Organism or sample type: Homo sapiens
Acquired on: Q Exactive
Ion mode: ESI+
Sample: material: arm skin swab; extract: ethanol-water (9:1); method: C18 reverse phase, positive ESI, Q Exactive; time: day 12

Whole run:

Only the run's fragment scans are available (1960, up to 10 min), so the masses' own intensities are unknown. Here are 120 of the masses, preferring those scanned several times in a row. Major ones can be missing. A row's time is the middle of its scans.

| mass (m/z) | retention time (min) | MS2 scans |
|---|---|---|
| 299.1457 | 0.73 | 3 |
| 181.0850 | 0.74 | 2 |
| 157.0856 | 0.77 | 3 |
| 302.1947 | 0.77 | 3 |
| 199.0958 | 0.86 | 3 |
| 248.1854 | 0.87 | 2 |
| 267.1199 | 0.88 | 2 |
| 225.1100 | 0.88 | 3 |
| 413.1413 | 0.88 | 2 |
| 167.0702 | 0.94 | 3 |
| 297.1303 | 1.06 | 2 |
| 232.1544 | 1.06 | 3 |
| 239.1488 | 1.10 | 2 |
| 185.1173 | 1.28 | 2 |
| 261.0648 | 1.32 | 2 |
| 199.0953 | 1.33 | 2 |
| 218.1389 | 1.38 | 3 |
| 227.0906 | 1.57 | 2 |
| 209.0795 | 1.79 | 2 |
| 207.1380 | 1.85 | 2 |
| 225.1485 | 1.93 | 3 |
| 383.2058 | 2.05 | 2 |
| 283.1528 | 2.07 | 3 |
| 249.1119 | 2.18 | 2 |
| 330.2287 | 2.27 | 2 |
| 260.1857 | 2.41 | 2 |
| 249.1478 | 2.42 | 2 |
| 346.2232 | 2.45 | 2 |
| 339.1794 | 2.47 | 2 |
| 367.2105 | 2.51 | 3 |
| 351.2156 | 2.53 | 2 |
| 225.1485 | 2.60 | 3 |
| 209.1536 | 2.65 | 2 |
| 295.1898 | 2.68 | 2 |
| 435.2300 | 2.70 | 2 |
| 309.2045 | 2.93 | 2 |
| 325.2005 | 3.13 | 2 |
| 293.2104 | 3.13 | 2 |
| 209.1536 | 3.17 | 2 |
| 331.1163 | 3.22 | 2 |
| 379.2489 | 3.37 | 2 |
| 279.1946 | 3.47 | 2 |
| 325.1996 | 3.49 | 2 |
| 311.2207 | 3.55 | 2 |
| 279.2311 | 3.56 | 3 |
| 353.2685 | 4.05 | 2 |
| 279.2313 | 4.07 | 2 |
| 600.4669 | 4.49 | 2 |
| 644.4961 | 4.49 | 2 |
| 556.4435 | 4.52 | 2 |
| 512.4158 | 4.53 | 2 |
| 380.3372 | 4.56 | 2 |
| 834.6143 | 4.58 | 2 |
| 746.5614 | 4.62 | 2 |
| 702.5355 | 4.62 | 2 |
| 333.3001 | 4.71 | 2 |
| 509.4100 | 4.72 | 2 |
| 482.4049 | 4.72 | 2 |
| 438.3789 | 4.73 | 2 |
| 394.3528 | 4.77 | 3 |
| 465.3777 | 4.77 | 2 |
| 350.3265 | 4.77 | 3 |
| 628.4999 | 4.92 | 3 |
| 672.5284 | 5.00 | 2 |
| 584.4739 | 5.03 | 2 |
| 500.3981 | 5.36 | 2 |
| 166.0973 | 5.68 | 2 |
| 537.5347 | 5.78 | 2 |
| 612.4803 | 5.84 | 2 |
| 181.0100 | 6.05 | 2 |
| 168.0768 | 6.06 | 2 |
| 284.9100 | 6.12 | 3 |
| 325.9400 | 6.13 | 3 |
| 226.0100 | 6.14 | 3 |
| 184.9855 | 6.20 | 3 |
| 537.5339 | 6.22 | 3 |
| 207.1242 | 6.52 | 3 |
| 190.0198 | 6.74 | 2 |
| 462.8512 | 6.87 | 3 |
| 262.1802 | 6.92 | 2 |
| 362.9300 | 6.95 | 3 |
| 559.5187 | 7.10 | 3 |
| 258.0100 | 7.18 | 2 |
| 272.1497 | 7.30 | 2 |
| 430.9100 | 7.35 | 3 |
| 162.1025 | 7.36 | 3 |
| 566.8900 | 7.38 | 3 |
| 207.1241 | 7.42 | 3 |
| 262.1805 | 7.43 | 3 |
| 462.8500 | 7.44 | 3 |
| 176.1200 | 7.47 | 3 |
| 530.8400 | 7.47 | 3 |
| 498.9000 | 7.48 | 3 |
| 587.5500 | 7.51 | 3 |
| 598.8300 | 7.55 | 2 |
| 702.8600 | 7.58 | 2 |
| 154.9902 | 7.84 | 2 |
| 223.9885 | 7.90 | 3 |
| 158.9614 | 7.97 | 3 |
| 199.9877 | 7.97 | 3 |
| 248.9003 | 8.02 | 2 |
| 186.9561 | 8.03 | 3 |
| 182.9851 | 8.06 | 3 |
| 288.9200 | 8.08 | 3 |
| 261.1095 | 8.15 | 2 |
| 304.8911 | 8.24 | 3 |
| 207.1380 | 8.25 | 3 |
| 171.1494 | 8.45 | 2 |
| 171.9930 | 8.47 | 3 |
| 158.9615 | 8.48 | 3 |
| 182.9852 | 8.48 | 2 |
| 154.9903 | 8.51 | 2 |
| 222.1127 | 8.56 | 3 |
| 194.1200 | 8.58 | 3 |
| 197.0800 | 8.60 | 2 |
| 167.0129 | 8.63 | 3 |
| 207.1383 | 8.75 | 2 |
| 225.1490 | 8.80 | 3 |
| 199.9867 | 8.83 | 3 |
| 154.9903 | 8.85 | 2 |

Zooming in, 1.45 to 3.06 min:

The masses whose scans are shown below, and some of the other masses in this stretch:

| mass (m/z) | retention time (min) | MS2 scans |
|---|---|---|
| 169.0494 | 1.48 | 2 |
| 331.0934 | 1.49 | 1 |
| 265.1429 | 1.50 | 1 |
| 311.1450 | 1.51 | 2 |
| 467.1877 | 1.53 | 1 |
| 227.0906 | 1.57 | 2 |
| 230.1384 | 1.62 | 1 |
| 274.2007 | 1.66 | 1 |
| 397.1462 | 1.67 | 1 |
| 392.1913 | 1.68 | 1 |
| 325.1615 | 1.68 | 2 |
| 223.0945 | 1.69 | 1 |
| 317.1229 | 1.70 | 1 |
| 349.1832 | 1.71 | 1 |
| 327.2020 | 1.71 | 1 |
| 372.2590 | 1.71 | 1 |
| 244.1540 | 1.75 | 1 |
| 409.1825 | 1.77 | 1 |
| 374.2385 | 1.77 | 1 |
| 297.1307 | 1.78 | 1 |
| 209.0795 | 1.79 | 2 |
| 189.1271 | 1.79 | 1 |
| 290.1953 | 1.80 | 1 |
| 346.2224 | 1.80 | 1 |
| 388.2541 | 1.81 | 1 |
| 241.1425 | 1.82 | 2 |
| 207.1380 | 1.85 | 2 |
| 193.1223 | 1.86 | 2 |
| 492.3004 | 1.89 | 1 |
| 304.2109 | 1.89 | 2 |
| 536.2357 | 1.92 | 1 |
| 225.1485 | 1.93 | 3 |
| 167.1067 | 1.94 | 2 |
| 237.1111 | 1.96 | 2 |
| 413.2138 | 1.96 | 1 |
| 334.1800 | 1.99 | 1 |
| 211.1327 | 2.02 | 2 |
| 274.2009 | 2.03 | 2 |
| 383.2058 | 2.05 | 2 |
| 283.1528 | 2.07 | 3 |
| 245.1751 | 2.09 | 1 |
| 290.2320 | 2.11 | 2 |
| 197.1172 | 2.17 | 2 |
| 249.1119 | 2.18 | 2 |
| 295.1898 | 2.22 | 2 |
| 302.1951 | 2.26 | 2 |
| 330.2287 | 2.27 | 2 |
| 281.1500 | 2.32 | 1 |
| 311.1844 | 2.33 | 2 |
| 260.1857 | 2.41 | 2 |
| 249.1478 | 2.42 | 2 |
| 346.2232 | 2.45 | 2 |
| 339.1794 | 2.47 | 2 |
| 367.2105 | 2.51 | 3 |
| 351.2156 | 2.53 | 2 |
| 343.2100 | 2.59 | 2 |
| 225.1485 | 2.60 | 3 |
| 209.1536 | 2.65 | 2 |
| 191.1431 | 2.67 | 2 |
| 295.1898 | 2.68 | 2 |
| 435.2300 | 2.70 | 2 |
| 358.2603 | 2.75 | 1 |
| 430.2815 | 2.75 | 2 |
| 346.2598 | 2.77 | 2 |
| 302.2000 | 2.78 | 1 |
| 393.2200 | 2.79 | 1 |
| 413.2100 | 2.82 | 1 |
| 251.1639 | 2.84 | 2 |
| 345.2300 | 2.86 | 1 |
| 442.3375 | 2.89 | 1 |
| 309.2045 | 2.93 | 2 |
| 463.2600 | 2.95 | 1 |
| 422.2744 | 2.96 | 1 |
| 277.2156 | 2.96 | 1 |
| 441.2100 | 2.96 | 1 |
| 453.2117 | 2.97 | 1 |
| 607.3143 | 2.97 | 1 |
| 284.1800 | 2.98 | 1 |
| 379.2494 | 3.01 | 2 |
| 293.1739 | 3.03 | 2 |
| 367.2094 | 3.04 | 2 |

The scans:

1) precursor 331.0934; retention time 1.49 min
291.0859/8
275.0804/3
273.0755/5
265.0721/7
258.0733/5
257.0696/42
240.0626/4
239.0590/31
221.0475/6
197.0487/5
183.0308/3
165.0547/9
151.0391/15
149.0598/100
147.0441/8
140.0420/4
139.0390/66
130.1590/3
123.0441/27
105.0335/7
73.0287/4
Formula candidates: C16H15N2O6+, score 0.28.

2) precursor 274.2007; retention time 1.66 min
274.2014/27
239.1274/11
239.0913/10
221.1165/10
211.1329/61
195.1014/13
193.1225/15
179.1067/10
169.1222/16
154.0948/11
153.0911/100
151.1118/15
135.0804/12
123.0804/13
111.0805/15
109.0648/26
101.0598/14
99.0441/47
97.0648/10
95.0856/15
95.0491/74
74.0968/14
Ion formula probably C14H28NO4+.
Peaks: 95.0491 C6H7O+; 95.0856 C7H11+; 97.0648 C6H9O+; 99.0441 C5H7O2+; 101.0598 C5H9O2+; 109.0648 C7H9O+; 111.0805 C7H11O+; 135.0804 C9H11O+; 169.1222 C10H17O2+; 179.1067 C11H15O2+; 193.1225 C12H17O2+; 211.1329 C12H19O3+; 274.2014 C14H28NO4+ precursor

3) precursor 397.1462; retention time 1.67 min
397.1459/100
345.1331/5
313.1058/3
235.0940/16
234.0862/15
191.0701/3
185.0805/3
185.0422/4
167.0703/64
Tentatively Dihydrosyringin, COc1cc(CCCO)cc(OC)c1OC1OC(CO)C(O)C(O)C1O or a related isomer (C17H26O9, [M+Na]+).
Peaks: 167.0703 C9H11O3+; 185.0422 C6H10NaO5+; 185.0805 C9H13O4+; 191.0701 C11H11O3+; 234.0862 C11H15NaO4+•; 235.0940 C11H16NaO4+; 397.1459 C17H26NaO9+ precursor
Ranked candidates for C17H26O9 [M+Na]+: Dihydrosyringin, COc1cc(CCCO)cc(OC)c1OC1OC(CO)C(O)C(O)C1O: 0.41; not listed: 0.59

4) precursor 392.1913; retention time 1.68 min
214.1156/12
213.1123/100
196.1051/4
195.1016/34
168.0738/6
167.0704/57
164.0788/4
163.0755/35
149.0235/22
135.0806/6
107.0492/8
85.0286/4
Elutes with scan 3, and together they fit one molecule, C17H26O9, as [M+Na]+ there and [M+NH4]+ here. Tentatively Dihydrosyringin, COc1cc(CCCO)cc(OC)c1OC1OC(CO)C(O)C(O)C1O or a related isomer (C17H26O9, [M+NH4]+). Class: Organooxygen compounds.
Peaks: 85.0286 C4H5O2+; 107.0492 C7H7O+; 135.0806 C9H11O+; 149.0235 C8H5O3+; 163.0755 C10H11O2+; 167.0704 C9H11O3+; 195.1016 C11H15O3+; 213.1123 C11H17O4+

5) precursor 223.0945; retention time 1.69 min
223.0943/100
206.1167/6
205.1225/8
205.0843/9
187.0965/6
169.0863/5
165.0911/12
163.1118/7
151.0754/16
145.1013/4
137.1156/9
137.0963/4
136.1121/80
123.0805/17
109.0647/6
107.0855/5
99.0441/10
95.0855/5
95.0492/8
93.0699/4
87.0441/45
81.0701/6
Likely formula C10H16O4 ([M+Na]+, ion C10H16NaO4+). A better scan would help confirm this.
Peaks: 81.0701 C6H9+; 87.0441 C4H7O2+; 93.0699 C7H9+; 95.0492 C6H7O+; 95.0855 C7H11+; 99.0441 C5H7O2+; 107.0855 C8H11+; 109.0647 C7H9O+; 137.0963 C9H13O+ loss of CH3NaO3; 151.0754 C9H11O2+; 165.0911 C10H13O2+; 169.0863 C9H13O3+ loss of CH3NaO; 187.0965 C9H15O4+ loss of CHNa; 205.0843 C10H14NaO3+ loss of H2O; 223.0943 C10H16NaO4+ precursor

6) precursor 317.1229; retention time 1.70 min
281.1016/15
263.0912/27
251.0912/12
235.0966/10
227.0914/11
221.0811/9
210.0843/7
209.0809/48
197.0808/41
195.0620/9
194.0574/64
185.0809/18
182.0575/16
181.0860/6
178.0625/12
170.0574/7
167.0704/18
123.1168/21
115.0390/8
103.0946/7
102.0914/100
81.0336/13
Likely formula C14H20O8 ([M+H]+, ion C14H21O8+).
Peaks: 81.0336 C5H5O+; 115.0390 C5H7O3+; 123.1168 C9H15+; 167.0704 C9H11O3+; 178.0625 C10H10O3+•; 181.0860 C10H13O3+; 182.0575 C9H10O4+•; 185.0809 C9H13O4+; 194.0574 C10H10O4+•; 197.0808 C10H13O4+; 209.0809 C11H13O4+; 221.0811 C12H13O4+; 227.0914 C11H15O5+ loss of C3H6O3; 235.0966 C13H15O4+; 251.0912 C13H15O5+; 263.0912 C14H15O5+ loss of 3 H2O; 281.1016 C14H17O6+ loss of 2 H2O

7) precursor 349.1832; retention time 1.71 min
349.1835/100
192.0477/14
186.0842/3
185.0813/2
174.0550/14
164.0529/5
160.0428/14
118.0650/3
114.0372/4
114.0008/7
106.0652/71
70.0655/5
Composition C14H30NaO8+; not identified further. Another ion of the same compound would help confirm this. Some main peaks are unassigned, so the spectrum may be mixed.

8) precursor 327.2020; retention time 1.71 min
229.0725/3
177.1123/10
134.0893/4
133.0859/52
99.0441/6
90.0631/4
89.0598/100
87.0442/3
C14H30O8, seen as [M+H]+; assigned to heptaethylene glycol, OCCOCCOCCOCCOCCOCCOCCO. Class: Organooxygen compounds.
Peaks: 89.0598 C4H9O2+ from *CCOCCO; 99.0441 C5H7O2+; 133.0859 C6H13O3+ from *CCOCCOCCO; 177.1123 C8H17O4+ from *CCOCCOCCOCCO
Ranked candidates for C14H30O8 [M+H]+: heptaethylene glycol, OCCOCCOCCOCCOCCOCCOCCO: 0.99; not listed: 0.01

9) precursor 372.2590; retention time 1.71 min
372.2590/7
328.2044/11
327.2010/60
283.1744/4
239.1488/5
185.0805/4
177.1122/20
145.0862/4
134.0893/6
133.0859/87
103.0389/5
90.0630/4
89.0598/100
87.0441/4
Likely formula C16H34O8 ([M+NH4]+, ion C16H38NO8+). Class: Organooxygen compounds.
Peaks: 87.0441 C4H7O2+; 89.0598 C4H9O2+; 103.0389 C4H7O3+; 133.0859 C6H13O3+; 177.1122 C8H17O4+; 185.0805 C9H13O4+; 239.1488 C10H23O6+; 283.1744 C12H27O7+ loss of C4H11NO; 327.2010 C14H31O8+ loss of C2H7N; 372.2590 C16H38NO8+ precursor

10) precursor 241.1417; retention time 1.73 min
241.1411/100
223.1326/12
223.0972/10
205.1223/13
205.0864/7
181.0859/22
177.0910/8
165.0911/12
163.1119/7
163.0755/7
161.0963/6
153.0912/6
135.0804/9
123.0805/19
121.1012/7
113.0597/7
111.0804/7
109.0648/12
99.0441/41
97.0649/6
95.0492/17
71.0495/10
Low-mass fragments fit 121.1012 C9H13+, 71.0495 C4H7O+.

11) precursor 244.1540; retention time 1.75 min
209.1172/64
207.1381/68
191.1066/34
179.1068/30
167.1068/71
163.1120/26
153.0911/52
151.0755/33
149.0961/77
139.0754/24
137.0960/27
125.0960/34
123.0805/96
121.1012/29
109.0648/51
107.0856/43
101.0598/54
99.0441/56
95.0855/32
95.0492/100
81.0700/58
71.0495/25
Likely formula C12H18O4 ([M+NH4]+, ion C12H22NO4+).
Peaks: 71.0495 C4H7O+; 81.0700 C6H9+; 95.0492 C6H7O+; 95.0855 C7H11+; 99.0441 C5H7O2+; 101.0598 C5H9O2+; 107.0856 C8H11+; 109.0648 C7H9O+; 121.1012 C9H13+; 125.0960 C8H13O+; 137.0960 C9H13O+; 139.0754 C8H11O2+; 149.0961 C10H13O+; 151.0755 C9H11O2+; 153.0911 C9H13O2+ loss of C3H9NO2; 163.1120 C11H15O+; 167.1068 C10H15O2+ loss of C2H7NO2; 179.1068 C11H15O2+; 191.1066 C12H15O2+ loss of 2 H2O + NH3; 209.1172 C12H17O3+ loss of H2O + NH3

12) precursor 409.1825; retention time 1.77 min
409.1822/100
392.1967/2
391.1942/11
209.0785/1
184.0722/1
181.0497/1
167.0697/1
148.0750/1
Ion formula probably C19H30NaO8+. A better scan would help confirm this.

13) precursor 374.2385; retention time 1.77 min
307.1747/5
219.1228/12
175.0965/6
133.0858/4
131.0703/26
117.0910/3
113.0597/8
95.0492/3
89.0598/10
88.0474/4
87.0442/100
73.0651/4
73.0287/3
Ion formula probably C15H36NO9+.
Peaks: 73.0651 C4H9O+; 87.0442 C4H7O2+; 89.0598 C4H9O2+; 113.0597 C6H9O2+; 131.0703 C6H11O3+; 175.0965 C8H15O4+; 307.1747 C14H27O7+
Ranked candidates for C15H32O9 [M+NH4]+: COC(O)COCCOCCOCCOCCOCCOCCO: 0.41; not listed: 0.59

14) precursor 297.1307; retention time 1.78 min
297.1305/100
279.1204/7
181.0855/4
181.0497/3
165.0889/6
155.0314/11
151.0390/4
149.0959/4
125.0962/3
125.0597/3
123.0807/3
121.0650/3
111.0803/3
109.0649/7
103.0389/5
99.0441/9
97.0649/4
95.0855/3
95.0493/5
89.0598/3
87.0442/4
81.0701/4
Likely formula C13H22O6 ([M+Na]+, ion C13H22NaO6+).
Peaks: 81.0701 C6H9+; 87.0442 C4H7O2+; 89.0598 C4H9O2+; 95.0493 C6H7O+; 95.0855 C7H11+; 97.0649 C6H9O+; 99.0441 C5H7O2+; 103.0389 C4H7O3+; 109.0649 C7H9O+; 111.0803 C7H11O+; 121.0650 C8H9O+; 125.0597 C7H9O2+; 125.0962 C8H13O+; 149.0959 C10H13O+; 151.0390 C8H7O3+; 155.0314 C5H8NaO4+; 165.0889 C8H14NaO2+; 181.0855 C10H13O3+; 279.1204 C13H20NaO5+ loss of H2O; 297.1305 C13H22NaO6+ precursor

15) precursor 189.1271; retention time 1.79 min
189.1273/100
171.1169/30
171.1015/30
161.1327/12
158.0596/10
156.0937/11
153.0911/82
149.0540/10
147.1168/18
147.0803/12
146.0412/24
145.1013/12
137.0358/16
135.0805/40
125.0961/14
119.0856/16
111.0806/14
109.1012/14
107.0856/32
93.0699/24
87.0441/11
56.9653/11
Ion formula probably C13H17O+.
Peaks: 93.0699 C7H9+ loss of C6H8O; 107.0856 C8H11+ loss of C5H6O; 109.1012 C8H13+ loss of C5H4O; 111.0806 C7H11O+ loss of C6H6; 119.0856 C9H11+ loss of C4H6O; 125.0961 C8H13O+ loss of C5H4; 135.0805 C9H11O+ loss of C4H6; 145.1013 C11H13+ loss of C2H4O; 147.0803 C10H11O+ loss of C3H6; 147.1168 C11H15+ loss of C2H2O; 156.0937 C12H12+•; 161.1327 C12H17+ loss of CO; 171.1169 C13H15+ loss of H2O; 189.1273 C13H17O+ precursor

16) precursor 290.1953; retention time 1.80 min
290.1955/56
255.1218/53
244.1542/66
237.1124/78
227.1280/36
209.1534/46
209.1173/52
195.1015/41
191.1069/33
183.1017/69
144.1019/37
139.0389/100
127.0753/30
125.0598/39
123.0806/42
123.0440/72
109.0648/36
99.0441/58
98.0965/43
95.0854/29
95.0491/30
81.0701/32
Ion formula probably C14H28NO5+. A better scan would help confirm this.
Peaks: 81.0701 C6H9+; 95.0491 C6H7O+; 95.0854 C7H11+; 98.0965 C6H12N+; 99.0441 C5H7O2+; 109.0648 C7H9O+; 123.0440 C7H7O2+; 125.0598 C7H9O2+; 127.0753 C7H11O2+; 139.0389 C7H7O3+; 144.1019 C7H14NO2+; 191.1069 C12H15O2+; 195.1015 C11H15O3+; 209.1173 C12H17O3+; 209.1534 C13H21O2+; 227.1280 C12H19O4+; 244.1542 C12H22NO4+ loss of C2H6O; 290.1955 C14H28NO5+ precursor

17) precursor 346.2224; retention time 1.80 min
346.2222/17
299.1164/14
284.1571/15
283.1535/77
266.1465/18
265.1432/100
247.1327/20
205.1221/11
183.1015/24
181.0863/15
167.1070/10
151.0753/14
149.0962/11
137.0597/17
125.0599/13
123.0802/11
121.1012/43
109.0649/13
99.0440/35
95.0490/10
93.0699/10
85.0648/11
Ion formula probably C17H32NO6+.
Peaks: 85.0648 C5H9O+; 93.0699 C7H9+; 95.0490 C6H7O+; 99.0440 C5H7O2+; 109.0649 C7H9O+; 121.1012 C9H13+; 125.0599 C7H9O2+; 137.0597 C8H9O2+; 149.0962 C10H13O+; 151.0753 C9H11O2+; 167.1070 C10H15O2+; 181.0863 C10H13O3+; 183.1015 C10H15O3+; 247.1327 C15H19O3+; 265.1432 C15H21O4+; 283.1535 C15H23O5+; 346.2222 C17H32NO6+ precursor

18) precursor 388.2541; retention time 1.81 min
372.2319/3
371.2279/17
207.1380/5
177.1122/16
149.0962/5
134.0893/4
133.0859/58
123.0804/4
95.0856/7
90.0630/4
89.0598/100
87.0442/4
Likely Octaethylene glycol, OCCOCCOCCOCCOCCOCCOCCOCCO (C16H34O9, [M+NH4]+). Class: Organooxygen compounds.
Peaks: 89.0598 C4H9O2+ from *CCOCCO; 95.0856 C7H11+; 133.0859 C6H13O3+ from *CCOCCOCCO; 149.0962 C10H13O+; 177.1122 C8H17O4+ from *CCOCCOCCOCCO; 207.1380 C13H19O2+; 371.2279 C16H35O9+ loss of NH3
Ranked candidates for C16H34O9 [M+NH4]+: Octaethylene glycol, OCCOCCOCCOCCOCCOCCOCCOCCO: 0.88; not listed: 0.12

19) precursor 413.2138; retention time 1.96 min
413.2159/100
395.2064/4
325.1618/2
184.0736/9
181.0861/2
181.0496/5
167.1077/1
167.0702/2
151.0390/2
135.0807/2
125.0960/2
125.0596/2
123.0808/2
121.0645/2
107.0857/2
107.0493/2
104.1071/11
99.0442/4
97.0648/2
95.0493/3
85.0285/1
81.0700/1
Low-mass fragments fit 135.0807 C9H11O+, 107.0857 C8H11+, 107.0493 C7H7O+, 104.1071 C5H14NO+, 95.0493 C6H7O+, 85.0285 C4H5O2+, 81.0700 C6H9+. Commonly read as 104.1071 (choline), though other structures fit.

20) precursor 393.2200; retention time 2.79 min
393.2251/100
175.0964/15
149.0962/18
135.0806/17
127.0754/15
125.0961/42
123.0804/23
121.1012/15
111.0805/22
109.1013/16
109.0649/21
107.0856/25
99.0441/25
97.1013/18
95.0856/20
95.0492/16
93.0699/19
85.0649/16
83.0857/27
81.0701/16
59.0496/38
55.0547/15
Low-mass fragments fit 121.1012 C9H13+, 109.1013 C8H13+, 107.0856 C8H11+, 97.1013 C7H13+, 95.0856 C7H11+, 93.0699 C7H9+, 85.0649 C5H9O+, 83.0857 C6H11+, 81.0701 C6H9+, 59.0496 C3H7O+, 55.0547 C4H7+. Formula candidates: C21H33N2O3S+, score 0.28.

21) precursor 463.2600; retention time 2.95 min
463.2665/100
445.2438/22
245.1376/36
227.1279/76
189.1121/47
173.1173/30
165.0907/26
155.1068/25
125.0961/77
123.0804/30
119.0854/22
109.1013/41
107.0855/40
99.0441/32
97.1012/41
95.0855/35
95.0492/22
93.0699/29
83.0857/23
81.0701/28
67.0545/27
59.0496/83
Low-mass fragments fit 155.1068 C9H15O2+, 119.0854 C9H11+, 109.1013 C8H13+, 107.0855 C8H11+, 97.1012 C7H13+, 95.0855 C7H11+, 93.0699 C7H9+, 83.0857 C6H11+, 81.0701 C6H9+, 67.0545 C5H7+, 59.0496 C3H7O+. Formula candidates: C26H40O5P+, score 0.14; C28H35N2O4+, score 0.09.

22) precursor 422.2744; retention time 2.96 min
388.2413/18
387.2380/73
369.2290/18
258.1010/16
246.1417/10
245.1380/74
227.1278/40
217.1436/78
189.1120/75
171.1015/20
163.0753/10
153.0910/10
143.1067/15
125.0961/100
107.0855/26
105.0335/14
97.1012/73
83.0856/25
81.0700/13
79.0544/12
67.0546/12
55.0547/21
Ion formula probably C20H40NO8+.
Peaks: 55.0547 C4H7+; 67.0546 C5H7+; 79.0544 C6H7+; 81.0700 C6H9+; 83.0856 C6H11+; 97.1012 C7H13+; 105.0335 C7H5O+; 107.0855 C8H11+; 125.0961 C8H13O+; 143.1067 C8H15O2+; 153.0910 C9H13O2+; 163.0753 C10H11O2+; 171.1015 C9H15O3+; 189.1120 C9H17O4+; 217.1436 C11H21O4+; 227.1278 C12H19O4+; 245.1380 C12H21O5+; 369.2290 C20H33O6+ loss of 2 H2O + NH3; 387.2380 C20H35O7+ loss of H2O + NH3

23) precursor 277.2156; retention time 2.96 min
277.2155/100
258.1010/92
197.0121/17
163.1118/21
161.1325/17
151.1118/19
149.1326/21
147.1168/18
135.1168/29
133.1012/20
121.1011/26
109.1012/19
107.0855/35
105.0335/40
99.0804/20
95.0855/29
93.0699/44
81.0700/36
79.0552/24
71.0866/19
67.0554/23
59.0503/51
Composition C18H29O2+; not identified further.
Peaks: 79.0552 C6H7+; 81.0700 C6H9+; 93.0699 C7H9+; 95.0855 C7H11+; 99.0804 C6H11O+; 105.0335 C7H5O+; 107.0855 C8H11+; 109.1012 C8H13+; 121.1011 C9H13+; 133.1012 C10H13+; 135.1168 C10H15+; 147.1168 C11H15+; 149.1326 C11H17+; 151.1118 C10H15O+; 161.1325 C12H17+; 163.1118 C11H15O+; 277.2155 C18H29O2+ precursor

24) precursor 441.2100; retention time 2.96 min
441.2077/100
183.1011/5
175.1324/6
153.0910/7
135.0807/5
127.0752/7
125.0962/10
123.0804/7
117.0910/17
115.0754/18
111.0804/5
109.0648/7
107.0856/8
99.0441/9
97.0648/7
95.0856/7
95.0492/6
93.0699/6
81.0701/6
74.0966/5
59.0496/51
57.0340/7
Ion formula probably C20H34NaO9+.
Peaks: 57.0340 C3H5O+; 59.0496 C3H7O+; 81.0701 C6H9+; 93.0699 C7H9+; 95.0492 C6H7O+; 95.0856 C7H11+; 97.0648 C6H9O+; 99.0441 C5H7O2+; 107.0856 C8H11+; 109.0648 C7H9O+; 111.0804 C7H11O+; 115.0754 C6H11O2+; 117.0910 C6H13O2+; 125.0962 C8H13O+; 127.0752 C7H11O2+; 135.0807 C9H11O+; 153.0910 C9H13O2+; 175.1324 C9H19O3+; 183.1011 C10H15O3+; 441.2077 C20H34NaO9+ precursor

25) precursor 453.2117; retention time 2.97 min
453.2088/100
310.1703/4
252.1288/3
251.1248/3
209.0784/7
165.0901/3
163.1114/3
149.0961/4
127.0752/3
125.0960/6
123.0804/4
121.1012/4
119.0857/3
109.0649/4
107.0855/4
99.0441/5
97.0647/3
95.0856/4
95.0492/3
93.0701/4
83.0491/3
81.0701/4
Likely formula C21H34O9 ([M+Na]+, ion C21H34NaO9+). A better scan would help confirm this.
Peaks: 81.0701 C6H9+; 83.0491 C5H7O+; 93.0701 C7H9+; 95.0492 C6H7O+; 95.0856 C7H11+; 97.0647 C6H9O+; 99.0441 C5H7O2+; 107.0855 C8H11+; 109.0649 C7H9O+; 119.0857 C9H11+; 121.1012 C9H13+; 125.0960 C8H13O+; 127.0752 C7H11O2+; 149.0961 C10H13O+; 163.1114 C11H15O+; 209.0784 C9H14NaO4+; 251.1248 C12H20NaO4+; 453.2088 C21H34NaO9+ precursor

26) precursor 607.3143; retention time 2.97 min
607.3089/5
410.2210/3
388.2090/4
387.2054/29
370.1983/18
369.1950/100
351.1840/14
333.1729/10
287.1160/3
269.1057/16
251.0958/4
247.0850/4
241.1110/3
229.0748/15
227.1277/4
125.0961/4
Formula candidates: C29H53O9P2+, score 0.10.

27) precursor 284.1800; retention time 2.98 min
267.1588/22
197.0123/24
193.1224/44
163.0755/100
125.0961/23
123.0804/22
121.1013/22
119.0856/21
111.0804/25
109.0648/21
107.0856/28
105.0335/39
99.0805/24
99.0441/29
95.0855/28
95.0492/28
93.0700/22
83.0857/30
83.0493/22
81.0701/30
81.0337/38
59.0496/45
Low-mass fragments fit 121.1013 C9H13+, 119.0856 C9H11+, 107.0856 C8H11+, 95.0855 C7H11+, 93.0700 C7H9+, 83.0857 C6H11+, 83.0493 C5H7O+, 81.0701 C6H9+, 81.0337 C5H5O+, 59.0496 C3H7O+.

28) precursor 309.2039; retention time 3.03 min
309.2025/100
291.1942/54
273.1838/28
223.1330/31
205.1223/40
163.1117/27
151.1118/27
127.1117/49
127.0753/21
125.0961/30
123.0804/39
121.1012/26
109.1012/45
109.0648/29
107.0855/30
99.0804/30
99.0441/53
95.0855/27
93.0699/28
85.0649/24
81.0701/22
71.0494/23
Neutral losses: H2O to 291.1942, 2 H2O to 273.1838. Low-mass fragments fit 109.1012 C8H13+, 107.0855 C8H11+, 95.0855 C7H11+, 93.0699 C7H9+, 81.0701 C6H9+, 71.0494 C4H7O+. Formula candidates: C16H30NaO4+, score 0.25.

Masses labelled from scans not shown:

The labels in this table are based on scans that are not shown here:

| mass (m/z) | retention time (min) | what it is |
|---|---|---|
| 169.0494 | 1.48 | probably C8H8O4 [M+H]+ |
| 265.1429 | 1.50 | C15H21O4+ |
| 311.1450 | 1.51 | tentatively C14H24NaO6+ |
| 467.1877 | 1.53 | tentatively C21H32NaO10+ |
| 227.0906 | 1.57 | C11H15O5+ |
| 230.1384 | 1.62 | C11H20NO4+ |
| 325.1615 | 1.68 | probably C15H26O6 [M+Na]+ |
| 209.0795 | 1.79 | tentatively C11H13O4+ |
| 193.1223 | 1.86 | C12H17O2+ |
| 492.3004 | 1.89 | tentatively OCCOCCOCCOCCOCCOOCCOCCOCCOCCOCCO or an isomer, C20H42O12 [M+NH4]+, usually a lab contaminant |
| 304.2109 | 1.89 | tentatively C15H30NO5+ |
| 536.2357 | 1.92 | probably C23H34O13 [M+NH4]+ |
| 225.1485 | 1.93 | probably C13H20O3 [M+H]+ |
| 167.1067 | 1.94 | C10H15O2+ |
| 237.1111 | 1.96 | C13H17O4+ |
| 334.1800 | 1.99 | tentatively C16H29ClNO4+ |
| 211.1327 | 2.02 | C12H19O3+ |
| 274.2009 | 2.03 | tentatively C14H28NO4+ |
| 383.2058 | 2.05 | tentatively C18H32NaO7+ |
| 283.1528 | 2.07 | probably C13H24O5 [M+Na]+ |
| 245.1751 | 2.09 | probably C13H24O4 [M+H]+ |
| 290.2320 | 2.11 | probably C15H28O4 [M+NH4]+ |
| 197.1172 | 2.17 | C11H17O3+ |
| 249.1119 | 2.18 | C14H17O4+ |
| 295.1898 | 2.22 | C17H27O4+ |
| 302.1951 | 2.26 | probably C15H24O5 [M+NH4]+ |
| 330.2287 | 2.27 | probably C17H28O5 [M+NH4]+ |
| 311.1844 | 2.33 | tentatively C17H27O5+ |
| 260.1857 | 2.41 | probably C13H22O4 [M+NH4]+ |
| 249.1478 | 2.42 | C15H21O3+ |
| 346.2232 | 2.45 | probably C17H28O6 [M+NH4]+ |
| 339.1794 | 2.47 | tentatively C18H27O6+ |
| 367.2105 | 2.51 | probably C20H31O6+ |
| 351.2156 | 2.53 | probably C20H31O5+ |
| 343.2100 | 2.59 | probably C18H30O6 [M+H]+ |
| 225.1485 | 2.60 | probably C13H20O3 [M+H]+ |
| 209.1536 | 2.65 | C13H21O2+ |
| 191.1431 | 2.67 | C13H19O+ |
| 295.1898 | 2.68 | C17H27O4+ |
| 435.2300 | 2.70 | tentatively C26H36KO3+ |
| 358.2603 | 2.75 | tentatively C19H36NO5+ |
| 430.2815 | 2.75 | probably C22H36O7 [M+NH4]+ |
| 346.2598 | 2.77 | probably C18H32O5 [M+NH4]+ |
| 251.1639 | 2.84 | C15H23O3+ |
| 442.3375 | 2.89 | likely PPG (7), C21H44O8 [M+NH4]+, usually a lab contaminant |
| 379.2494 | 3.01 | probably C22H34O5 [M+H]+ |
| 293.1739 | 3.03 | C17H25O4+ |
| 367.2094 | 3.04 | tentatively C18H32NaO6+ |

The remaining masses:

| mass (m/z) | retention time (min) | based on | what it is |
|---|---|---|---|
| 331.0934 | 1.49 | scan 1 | unknown |
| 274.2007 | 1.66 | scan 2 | tentatively C14H28NO4+ |
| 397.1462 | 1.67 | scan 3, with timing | probably [M+Na]+ of the molecule that gives 392.1913 (tentatively Dihydrosyringin or an isomer) |
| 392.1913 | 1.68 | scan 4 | tentatively Dihydrosyringin or an isomer, C17H26O9 [M+NH4]+ |
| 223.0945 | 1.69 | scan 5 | probably C10H16O4 [M+Na]+ |
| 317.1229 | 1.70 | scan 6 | probably C14H20O8 [M+H]+ |
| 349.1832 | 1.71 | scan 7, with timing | probably [M+Na]+ of the molecule that gives 327.2020 (heptaethylene glycol), usually a lab contaminant |
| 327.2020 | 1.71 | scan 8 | heptaethylene glycol, C14H30O8 [M+H]+, usually a lab contaminant |
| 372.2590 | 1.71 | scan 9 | probably C16H34O8 [M+NH4]+ |
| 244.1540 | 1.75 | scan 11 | probably C12H18O4 [M+NH4]+ |
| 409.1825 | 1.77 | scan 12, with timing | tentatively C19H30NaO8+, though it may just be [M+K]+ of the molecule that gives 388.2541 (likely Octaethylene glycol), usually a lab contaminant |
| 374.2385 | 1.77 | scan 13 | tentatively C15H36NO9+ |
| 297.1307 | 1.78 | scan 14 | probably C13H22O6 [M+Na]+ |
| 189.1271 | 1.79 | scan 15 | tentatively C13H17O+ |
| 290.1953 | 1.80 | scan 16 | tentatively C14H28NO5+ |
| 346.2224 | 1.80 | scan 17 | tentatively C17H32NO6+ |
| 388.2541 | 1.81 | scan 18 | likely Octaethylene glycol, C16H34O9 [M+NH4]+, usually a lab contaminant |
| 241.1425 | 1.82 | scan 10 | unknown |
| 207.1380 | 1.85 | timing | probably [M+H-H2O]+ of the molecule that gives 225.1485 (C13H20O3) |
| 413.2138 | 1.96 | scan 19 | unknown |
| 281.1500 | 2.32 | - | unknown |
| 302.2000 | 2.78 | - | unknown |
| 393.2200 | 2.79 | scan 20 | unknown |
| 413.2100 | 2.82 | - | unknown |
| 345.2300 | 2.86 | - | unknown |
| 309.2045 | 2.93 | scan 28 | unknown |
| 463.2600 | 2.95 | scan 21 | unknown |
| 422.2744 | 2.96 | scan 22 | tentatively C20H40NO8+ |
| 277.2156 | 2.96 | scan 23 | C18H29O2+ |
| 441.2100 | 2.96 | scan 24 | tentatively C20H34NaO9+ |
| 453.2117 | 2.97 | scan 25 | probably C21H34O9 [M+Na]+ |
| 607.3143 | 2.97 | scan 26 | unknown |
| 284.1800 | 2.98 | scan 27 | unknown |

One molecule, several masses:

- At 1.68 min, 2 masses probably come from one molecule, tentatively Dihydrosyringin or an isomer (C17H26O9): 392.1913 [M+NH4]+ and 397.1462 [M+Na]+.
- At 1.71 min, 2 masses probably come from one molecule, heptaethylene glycol (C14H30O8), usually a lab contaminant: 327.2020 [M+H]+ and 349.1832 [M+Na]+.
- At 1.93 min, 2 masses probably come from one molecule, C13H20O3: 225.1485 [M+H]+ and 207.1380 [M+H-H2O]+.